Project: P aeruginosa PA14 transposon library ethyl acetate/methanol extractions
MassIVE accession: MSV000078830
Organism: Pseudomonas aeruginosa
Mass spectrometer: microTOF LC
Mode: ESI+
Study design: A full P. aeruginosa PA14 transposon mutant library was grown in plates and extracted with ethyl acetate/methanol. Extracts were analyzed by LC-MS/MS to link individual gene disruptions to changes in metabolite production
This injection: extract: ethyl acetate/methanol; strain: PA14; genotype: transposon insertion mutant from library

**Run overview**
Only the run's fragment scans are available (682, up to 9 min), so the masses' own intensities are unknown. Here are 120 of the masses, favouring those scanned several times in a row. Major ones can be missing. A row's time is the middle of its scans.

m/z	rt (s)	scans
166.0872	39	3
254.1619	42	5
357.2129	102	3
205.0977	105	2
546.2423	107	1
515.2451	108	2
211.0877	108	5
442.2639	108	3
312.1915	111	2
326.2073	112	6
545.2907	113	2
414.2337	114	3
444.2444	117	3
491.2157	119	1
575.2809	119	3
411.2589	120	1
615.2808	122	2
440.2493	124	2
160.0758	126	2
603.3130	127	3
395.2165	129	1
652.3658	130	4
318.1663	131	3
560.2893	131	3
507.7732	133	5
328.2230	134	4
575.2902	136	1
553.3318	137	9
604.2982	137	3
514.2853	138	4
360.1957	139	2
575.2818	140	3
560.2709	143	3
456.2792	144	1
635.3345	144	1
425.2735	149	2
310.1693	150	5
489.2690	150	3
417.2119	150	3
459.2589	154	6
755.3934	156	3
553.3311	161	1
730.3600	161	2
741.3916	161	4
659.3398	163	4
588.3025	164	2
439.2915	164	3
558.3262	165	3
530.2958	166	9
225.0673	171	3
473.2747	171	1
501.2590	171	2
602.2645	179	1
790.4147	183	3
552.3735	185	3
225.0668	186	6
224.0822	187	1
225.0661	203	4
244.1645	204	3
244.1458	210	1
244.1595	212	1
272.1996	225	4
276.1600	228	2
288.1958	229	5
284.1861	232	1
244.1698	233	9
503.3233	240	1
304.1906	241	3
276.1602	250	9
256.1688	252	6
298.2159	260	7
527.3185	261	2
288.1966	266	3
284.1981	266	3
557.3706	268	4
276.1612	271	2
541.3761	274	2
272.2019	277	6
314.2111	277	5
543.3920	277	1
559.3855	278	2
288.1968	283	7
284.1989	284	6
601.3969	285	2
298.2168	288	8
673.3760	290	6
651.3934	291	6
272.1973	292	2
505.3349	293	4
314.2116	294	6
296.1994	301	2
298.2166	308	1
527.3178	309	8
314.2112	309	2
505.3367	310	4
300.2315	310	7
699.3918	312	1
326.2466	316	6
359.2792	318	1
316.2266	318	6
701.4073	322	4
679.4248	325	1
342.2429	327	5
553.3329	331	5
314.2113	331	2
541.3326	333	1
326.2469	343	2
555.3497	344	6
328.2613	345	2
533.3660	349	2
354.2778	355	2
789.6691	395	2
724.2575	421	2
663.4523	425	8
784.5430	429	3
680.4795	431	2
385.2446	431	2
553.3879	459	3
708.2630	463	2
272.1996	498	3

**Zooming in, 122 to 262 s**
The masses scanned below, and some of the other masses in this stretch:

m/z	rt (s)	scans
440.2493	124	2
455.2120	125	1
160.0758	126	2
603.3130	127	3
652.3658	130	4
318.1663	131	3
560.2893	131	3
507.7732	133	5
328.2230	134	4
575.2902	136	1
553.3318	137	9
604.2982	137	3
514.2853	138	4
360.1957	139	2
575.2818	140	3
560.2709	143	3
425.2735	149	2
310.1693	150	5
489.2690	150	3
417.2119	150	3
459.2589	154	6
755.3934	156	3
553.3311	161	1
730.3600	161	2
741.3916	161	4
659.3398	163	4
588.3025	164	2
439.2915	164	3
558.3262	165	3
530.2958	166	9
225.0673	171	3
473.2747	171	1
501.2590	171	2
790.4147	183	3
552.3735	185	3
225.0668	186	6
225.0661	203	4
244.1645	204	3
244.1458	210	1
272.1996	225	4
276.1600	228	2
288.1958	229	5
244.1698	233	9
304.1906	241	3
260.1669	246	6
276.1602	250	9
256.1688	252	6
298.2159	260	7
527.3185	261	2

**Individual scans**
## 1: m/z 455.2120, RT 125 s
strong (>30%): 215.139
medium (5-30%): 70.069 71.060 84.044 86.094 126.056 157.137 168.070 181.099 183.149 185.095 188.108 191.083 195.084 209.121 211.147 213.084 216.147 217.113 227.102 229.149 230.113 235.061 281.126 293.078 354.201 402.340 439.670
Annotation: Ion C20H31N4O8+, likely [M+H]+ of C20H30N4O8; structure open. This scan alone may not settle the call. Confidence 0.84.
Ranked candidates for C20H30N4O8 [M+H]+: CC(C)C(NC(=O)C1CCCN1C(=O)C(CCC(=O)O)NC(=O)C1CCC(=O)N1)C(=O)O (in silico): 0.13 | other: 0.87
Peak assignments: 71.060 C3H7N2+ | 84.044 C4H6NO+ | 126.056 C6H8NO2+ | 181.099 C9H13N2O2+ | 183.149 C10H19N2O+ | 185.095 C13H13O+ | 188.108 C12H14NO+ | 191.083 C10H11N2O2+ | 213.084 C4H13N4O6+ | 215.139 C10H19N2O3+ | 227.102 C10H15N2O4+ | 230.113 C9H16N3O4+ | 354.201 C17H28N3O5+

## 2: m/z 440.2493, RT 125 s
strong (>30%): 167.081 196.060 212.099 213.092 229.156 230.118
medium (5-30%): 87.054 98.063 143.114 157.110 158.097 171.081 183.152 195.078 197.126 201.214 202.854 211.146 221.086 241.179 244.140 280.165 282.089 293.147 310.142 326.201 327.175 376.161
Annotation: Ion C20H34N5O6+, likely [M+H]+ of C20H33N5O6; structure open. This scan alone may not settle the call. Confidence 0.85.
Ranked candidates for C20H33N5O6 [M+H]+: CCC(C)C(N)C(=O)N1CCCC1C(=O)NC(CC(N)=O)C(=O)N1CCCC1C(=O)O (in silico): 0.05 | CC(C)CC(N)C(=O)N1CCCC1C(=O)NC(CC(N)=O)C(=O)N1CCCC1C(=O)O (in silico): 0.05 | other: 0.90
Peak assignments: 87.054 C3H7N2O+ | 158.097 C11H12N+ | 167.081 C8H11N2O2+ | 171.081 C12H11O+ | 195.078 C9H11N2O3+ | 197.126 C5H17N4O4+ | 213.092 C14H13O2+ | 221.086 C6H13N4O5+ | 230.118 C14H16NO2+ | 241.179 C14H25O3+ | 244.140 C9H18N5O3+ | 280.165 C14H22N3O3+

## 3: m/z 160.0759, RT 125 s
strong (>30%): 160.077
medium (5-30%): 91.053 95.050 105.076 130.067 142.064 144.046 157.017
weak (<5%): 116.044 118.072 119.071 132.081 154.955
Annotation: Ion C10H10NO+, likely [M+H]+ of C10H9NO; structure open. Confidence 0.87.
Ranked candidates for C10H9NO [M+H]+: 8-Hydroxyquinaldine, Cc1ccc2cccc(O)c2n1: 0.32 | quinolin-4-ylmethanol, OCc1ccnc2ccccc12: 0.05 | 6-methylquinolizin-4-one, Cc1cccc2cccc(=O)n12: 0.03 | other: 0.60
Peak assignments: 91.053 C7H7+ (C3H3NO lost) | 95.050 C6H7O+ (C4H3N lost) | 130.067 C9H8N+ (CH2O lost) | 132.081 C9H10N+ (CO lost) | 142.064 C10H8N+ (H2O lost) | 144.046 C9H6NO+ (CH4 lost) | 160.077 C10H10NO+ precursor

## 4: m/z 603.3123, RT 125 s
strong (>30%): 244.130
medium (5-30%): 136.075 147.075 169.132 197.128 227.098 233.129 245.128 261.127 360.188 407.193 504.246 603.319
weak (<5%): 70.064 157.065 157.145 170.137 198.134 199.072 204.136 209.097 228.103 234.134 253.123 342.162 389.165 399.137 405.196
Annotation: [M+H]+ of C29H42N6O8; probably CC(C)C(N)C(=O)N1CCCC1C(=O)NC(Cc1ccc(O)cc1)C(=O)N1CCCC1C(=O)NC(CCC(N)=O)C(=O)O or a near isomer. Confidence 0.75. Likely class: Polypeptides.
Peak assignments: 136.075 C8H10NO+ | 197.128 C10H17N2O2+ | 227.098 C5H15N4O6+ | 233.129 C13H17N2O2+ | 244.130 C10H18N3O4+ | 245.128 C14H17N2O2+ | 261.127 C19H17O+ | 504.246 C24H34N5O7+ (C5H9NO lost) | 603.319 C29H43N6O8+ precursor

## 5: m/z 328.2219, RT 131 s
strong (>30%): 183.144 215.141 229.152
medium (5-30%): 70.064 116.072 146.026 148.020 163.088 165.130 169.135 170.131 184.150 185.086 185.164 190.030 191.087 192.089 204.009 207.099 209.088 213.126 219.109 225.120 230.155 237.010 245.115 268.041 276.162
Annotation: Ion C16H30N3O4+, likely [M+H]+ of C16H29N3O4; structure open. Confidence 0.77.
Ranked candidates for C16H29N3O4 [M+H]+: Diprotin B, CC(C)CC(NC(=O)C1CCCN1C(=O)C(N)C(C)C)C(=O)O: 0.22 | CCC(C)C(NC(=O)C1CCCN1C(=O)C(N)C(C)C)C(=O)O: 0.18 | Ile-Pro-Val, CCC(C)C(N)C(=O)N1CCCC1C(=O)NC(C(=O)O)C(C)C: 0.08 | other: 0.52
Peak assignments: 70.064 C4H8N+ | 116.072 C5H10NO2+ | 163.088 C9H11N2O+ | 169.135 C9H17N2O+ | 185.164 C10H21N2O+ | 213.126 C15H17O+ | 229.152 C11H21N2O3+ (C5H9NO lost)

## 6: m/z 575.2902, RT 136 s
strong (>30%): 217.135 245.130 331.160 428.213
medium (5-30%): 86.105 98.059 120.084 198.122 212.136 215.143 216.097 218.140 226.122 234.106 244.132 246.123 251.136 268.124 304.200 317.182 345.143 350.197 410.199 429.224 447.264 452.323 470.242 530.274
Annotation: Tentative composition C27H39N6O8+. This scan alone may not settle the call. Confidence 0.64.
Ranked candidates for C27H38N6O8 [M+H]+: NC(=O)CCC(NC(=O)C1CCCN1C(=O)C1CCCN1C(=O)C(N)Cc1ccccc1)C(=O)NC(CO)C(=O)O: 0.41 | other: 0.59
Peak assignments: 98.059 C5H8NO+ | 212.136 C5H18N5O4+ | 215.143 C15H19O+ | 216.097 C8H14N3O4+ | 217.135 C13H17N2O+ | 226.122 C15H16NO+ | 234.106 C8H16N3O5+ | 246.123 C13H16N3O2+ | 268.124 C7H18N5O6+ | 429.224 C21H29N6O4+ | 447.264 C23H35N4O5+ | 470.242 C24H32N5O5+

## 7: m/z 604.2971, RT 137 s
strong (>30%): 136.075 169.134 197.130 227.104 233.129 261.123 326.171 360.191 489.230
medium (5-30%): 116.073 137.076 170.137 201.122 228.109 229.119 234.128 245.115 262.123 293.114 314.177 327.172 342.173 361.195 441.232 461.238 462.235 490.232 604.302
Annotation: [M+H]+ of C29H41N5O9; probably beta-casochemotide-1, CC(C)C(NC(=O)C1CCCN1C(=O)C(N)Cc1ccc(O)cc1)C(=O)NC(CCC(=O)O)C(=O)N1CCCC1C(=O)O or a near isomer. Confidence 0.73. Likely class: Polypeptides.
Peak assignments: 136.075 C8H10NO+ | 169.134 C9H17N2O+ | 197.130 C10H17N2O2+ | 201.122 C9H17N2O3+ | 227.104 C10H15N2O4+ | 229.119 C10H17N2O4+ | 233.129 C13H17N2O2+ | 234.128 C17H16N+ | 261.123 C14H17N2O3+ | 262.123 C18H16NO+ | 314.177 C19H24NO3+ | 489.230 C24H33N4O7+ | 604.302 C29H42N5O9+ precursor

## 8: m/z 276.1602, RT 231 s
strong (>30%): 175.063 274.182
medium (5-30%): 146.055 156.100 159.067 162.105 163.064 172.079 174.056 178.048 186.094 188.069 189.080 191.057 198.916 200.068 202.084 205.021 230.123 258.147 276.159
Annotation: Tentative composition C16H22NO3+.

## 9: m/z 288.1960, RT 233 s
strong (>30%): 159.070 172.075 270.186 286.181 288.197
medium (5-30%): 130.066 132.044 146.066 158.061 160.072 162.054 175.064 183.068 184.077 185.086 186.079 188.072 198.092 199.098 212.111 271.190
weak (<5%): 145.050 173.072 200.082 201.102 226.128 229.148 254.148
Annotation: Tentative composition C18H26NO2+. This scan alone may not settle the call. Confidence 0.53.
Peak assignments: 130.066 C9H8N+ | 132.044 C8H6NO+ | 158.061 C10H8NO+ | 162.054 C9H8NO2+ | 172.075 C11H10NO+ | 188.072 C11H10NO2+ | 270.186 C18H24NO+ (H2O lost) | 288.197 C18H26NO2+ precursor

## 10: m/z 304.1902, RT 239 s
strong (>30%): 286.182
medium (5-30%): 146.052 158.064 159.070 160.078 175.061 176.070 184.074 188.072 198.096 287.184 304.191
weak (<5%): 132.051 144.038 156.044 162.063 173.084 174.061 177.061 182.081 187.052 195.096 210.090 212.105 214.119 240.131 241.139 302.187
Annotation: Tentative composition C18H26NO3+. This scan alone may not settle the call. Confidence 0.72.
Peak assignments: 156.044 C10H6NO+ | 176.070 C10H10NO2+ | 188.072 C11H10NO2+ | 286.182 C18H24NO2+ (H2O lost)

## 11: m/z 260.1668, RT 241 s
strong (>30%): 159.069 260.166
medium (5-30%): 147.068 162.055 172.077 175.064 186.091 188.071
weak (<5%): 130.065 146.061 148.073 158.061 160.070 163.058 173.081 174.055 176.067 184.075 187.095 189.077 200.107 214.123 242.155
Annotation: Reads as calcium adduct ion (CaC15H26N+). Confidence 0.70.

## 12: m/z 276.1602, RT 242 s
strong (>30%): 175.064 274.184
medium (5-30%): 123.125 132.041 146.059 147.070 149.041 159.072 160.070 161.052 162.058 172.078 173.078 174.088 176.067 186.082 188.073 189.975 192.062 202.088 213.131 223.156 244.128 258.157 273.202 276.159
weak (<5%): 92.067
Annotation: Ion C16H22NO3+, likely [M+H]+ of C16H21NO3; structure open. Confidence 0.87. Likely class: Quinolines and derivatives.
Ranked candidates: 2-heptyl-1,3-dihydroxyquinolin-4-one, CCCCCCCc1c(O)c(=O)c2ccccc2n1O as [M+H]+: 0.14 | 1-hydroxy-2-(7-hydroxyheptyl)quinolin-1-ium-4-ol, OCCCCCCCc1cc(O)c2ccccc2[n+]1O as [M+H]+: 0.11 | 3-hydroxy-2-(7-hydroxyheptyl)-1H-quinolin-4-one, OCCCCCCCc1nc2ccccc2c(O)c1O as [M+H]+ (in silico): 0.11 | other: 0.64
Peak assignments: 146.059 C9H8NO+ | 188.073 C11H10NO2+ (C5H12O lost) | 202.088 C12H12NO2+ (C4H10O lost) | 276.159 C16H22NO3+ precursor

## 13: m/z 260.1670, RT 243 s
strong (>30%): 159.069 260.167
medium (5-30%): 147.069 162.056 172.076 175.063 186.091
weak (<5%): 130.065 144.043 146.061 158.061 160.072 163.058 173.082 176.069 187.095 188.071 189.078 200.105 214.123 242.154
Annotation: Reads as calcium adduct ion (CaC15H26N+). Confidence 0.70.

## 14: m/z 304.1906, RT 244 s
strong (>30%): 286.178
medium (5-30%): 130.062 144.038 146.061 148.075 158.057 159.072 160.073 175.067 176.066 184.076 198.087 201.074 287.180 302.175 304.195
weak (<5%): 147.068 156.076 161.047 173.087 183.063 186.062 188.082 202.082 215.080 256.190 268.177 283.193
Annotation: Tentative composition C18H26NO3+.

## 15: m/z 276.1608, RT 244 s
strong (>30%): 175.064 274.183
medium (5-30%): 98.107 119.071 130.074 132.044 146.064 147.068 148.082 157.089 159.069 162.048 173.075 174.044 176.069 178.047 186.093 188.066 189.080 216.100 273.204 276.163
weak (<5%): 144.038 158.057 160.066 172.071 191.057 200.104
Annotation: The ion is C16H22NO3+. This scan alone may not settle the call.

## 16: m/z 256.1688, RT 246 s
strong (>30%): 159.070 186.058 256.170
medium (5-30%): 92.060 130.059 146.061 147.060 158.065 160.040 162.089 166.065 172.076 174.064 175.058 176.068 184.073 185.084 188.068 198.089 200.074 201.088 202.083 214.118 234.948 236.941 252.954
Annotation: Tentative composition C17H22NO+. This scan alone may not settle the call. Much of the strong signal is not assigned to this ion.

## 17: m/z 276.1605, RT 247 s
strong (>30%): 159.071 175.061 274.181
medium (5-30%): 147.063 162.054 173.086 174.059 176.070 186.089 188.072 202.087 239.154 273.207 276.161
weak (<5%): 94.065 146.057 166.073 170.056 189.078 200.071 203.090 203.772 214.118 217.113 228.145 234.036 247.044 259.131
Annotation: Ion C16H22NO3+, likely [M+H]+ of C16H21NO3; structure open. Confidence 0.86. Likely class: Quinolines and derivatives.
Ranked candidates: 2-heptyl-1,3-dihydroxyquinolin-4-one, CCCCCCCc1c(O)c(=O)c2ccccc2n1O as [M+H]+: 0.14 | 1-hydroxy-2-(7-hydroxyheptyl)quinolin-1-ium-4-ol, OCCCCCCCc1cc(O)c2ccccc2[n+]1O as [M+H]+: 0.11 | 3-hydroxy-2-(7-hydroxyheptyl)-1H-quinolin-4-one, OCCCCCCCc1nc2ccccc2c(O)c1O as [M+H]+ (in silico): 0.11 | other: 0.64
Peak assignments: 94.065 C6H8N+ | 162.054 C9H8NO2+ | 176.070 C10H10NO2+ | 186.089 C12H12NO+ (C4H10O2 lost) | 188.072 C11H10NO2+ (C5H12O lost) | 202.087 C12H12NO2+ (C4H10O lost) | 259.131 C16H19O3+ (NH3 lost) | 276.161 C16H22NO3+ precursor

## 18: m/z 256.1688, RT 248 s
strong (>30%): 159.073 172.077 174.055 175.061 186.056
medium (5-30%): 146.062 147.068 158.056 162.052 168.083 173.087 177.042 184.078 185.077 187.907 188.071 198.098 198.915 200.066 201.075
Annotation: Tentative composition C17H22NO+. Possibly formed in the source. Much of the strong signal is not assigned to this ion.

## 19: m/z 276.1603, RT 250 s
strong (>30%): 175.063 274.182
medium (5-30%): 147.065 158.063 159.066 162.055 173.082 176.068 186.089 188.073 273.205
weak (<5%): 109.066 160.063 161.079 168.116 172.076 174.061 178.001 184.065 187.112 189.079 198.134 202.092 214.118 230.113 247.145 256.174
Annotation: The ion is C16H22NO3+. This scan alone may not settle the call. Much of the strong signal is not assigned to this ion.

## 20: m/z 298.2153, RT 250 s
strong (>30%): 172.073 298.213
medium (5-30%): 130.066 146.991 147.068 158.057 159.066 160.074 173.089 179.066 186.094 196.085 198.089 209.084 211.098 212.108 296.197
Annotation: Ion C20H28NO+, likely [M+H]+ of C20H27NO; structure open.

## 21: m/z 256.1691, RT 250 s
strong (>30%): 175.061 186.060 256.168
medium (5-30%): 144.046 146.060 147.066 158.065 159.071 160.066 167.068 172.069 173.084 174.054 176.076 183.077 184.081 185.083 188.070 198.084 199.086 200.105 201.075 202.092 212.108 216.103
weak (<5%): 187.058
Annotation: Tentative composition C17H22NO+. Possibly formed in the source. Much of the strong signal is not assigned to this ion.

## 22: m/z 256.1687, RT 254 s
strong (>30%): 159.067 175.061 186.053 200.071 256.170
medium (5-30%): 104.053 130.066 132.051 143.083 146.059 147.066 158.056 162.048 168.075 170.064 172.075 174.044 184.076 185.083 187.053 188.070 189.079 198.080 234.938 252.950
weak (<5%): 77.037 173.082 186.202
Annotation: Reads as calcium adduct ion (CaC13H28O2+). Possibly formed in the source. Confidence 0.89.

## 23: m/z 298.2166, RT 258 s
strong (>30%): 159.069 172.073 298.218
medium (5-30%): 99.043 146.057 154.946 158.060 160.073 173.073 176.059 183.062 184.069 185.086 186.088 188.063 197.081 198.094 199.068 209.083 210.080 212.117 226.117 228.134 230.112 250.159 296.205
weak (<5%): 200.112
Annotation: Tentatively CCCCCCCCC=CCc1cc(=O)c2ccccc2[nH]1 or a related isomer (C20H27NO, [M+H]+).

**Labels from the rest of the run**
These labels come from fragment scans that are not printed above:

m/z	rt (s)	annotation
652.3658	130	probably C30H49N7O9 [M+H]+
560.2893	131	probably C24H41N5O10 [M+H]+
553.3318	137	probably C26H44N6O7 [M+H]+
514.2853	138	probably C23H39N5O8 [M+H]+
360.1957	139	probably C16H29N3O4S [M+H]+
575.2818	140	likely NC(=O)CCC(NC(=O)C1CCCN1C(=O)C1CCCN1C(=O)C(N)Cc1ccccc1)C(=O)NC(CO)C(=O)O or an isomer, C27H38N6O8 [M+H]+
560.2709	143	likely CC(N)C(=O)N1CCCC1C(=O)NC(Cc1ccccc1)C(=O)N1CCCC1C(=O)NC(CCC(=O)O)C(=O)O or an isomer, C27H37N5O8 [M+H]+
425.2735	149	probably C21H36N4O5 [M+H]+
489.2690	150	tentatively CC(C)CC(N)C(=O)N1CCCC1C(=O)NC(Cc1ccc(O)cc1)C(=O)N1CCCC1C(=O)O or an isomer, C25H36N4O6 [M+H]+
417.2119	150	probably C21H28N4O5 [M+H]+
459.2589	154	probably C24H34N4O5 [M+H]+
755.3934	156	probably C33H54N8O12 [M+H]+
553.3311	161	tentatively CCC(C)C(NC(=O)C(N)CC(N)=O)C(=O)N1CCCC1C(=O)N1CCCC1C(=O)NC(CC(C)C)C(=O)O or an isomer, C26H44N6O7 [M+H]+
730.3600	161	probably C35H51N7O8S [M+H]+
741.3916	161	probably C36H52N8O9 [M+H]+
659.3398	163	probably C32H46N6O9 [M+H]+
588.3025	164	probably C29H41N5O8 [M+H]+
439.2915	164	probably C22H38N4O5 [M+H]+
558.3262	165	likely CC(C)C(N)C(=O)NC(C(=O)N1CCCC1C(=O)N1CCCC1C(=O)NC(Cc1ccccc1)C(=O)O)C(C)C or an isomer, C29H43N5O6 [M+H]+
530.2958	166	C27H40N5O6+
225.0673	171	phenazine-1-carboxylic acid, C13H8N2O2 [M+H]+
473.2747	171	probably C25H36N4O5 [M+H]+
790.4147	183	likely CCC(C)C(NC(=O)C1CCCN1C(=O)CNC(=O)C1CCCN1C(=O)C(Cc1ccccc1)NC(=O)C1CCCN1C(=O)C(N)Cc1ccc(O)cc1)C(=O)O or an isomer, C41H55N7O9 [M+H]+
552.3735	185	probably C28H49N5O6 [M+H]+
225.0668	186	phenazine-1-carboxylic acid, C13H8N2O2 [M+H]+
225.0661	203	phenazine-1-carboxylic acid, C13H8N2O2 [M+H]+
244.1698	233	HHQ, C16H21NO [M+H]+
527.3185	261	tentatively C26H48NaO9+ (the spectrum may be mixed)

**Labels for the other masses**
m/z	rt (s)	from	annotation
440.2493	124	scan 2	probably C20H33N5O6 [M+H]+
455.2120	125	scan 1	probably C20H30N4O8 [M+H]+
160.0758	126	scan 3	probably C10H9NO [M+H]+
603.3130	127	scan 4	likely CC(C)C(N)C(=O)N1CCCC1C(=O)NC(Cc1ccc(O)cc1)C(=O)N1CCCC1C(=O)NC(CCC(N)=O)C(=O)O or an isomer, C29H42N6O8 [M+H]+
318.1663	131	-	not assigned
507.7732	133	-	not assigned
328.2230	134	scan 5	probably C16H29N3O4 [M+H]+
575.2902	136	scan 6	tentatively C27H39N6O8+
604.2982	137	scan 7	likely beta-casochemotide-1 or an isomer, C29H41N5O9 [M+H]+
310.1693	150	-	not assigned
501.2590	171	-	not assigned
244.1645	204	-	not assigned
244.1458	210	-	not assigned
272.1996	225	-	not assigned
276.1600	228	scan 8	tentatively C16H22NO3+
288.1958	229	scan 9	tentatively C18H26NO2+
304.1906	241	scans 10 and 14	tentatively C18H26NO3+
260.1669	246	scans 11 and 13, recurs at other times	probably a calcium adduct ion (perhaps background, or a peak's tail)
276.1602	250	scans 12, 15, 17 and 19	probably C16H21NO3 [M+H]+
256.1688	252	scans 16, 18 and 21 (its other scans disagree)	tentatively C17H22NO+ (the spectrum may be mixed)
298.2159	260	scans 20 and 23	tentatively CCCCCCCCC=CCc1cc(=O)c2ccccc2[nH]1 or an isomer, C20H27NO [M+H]+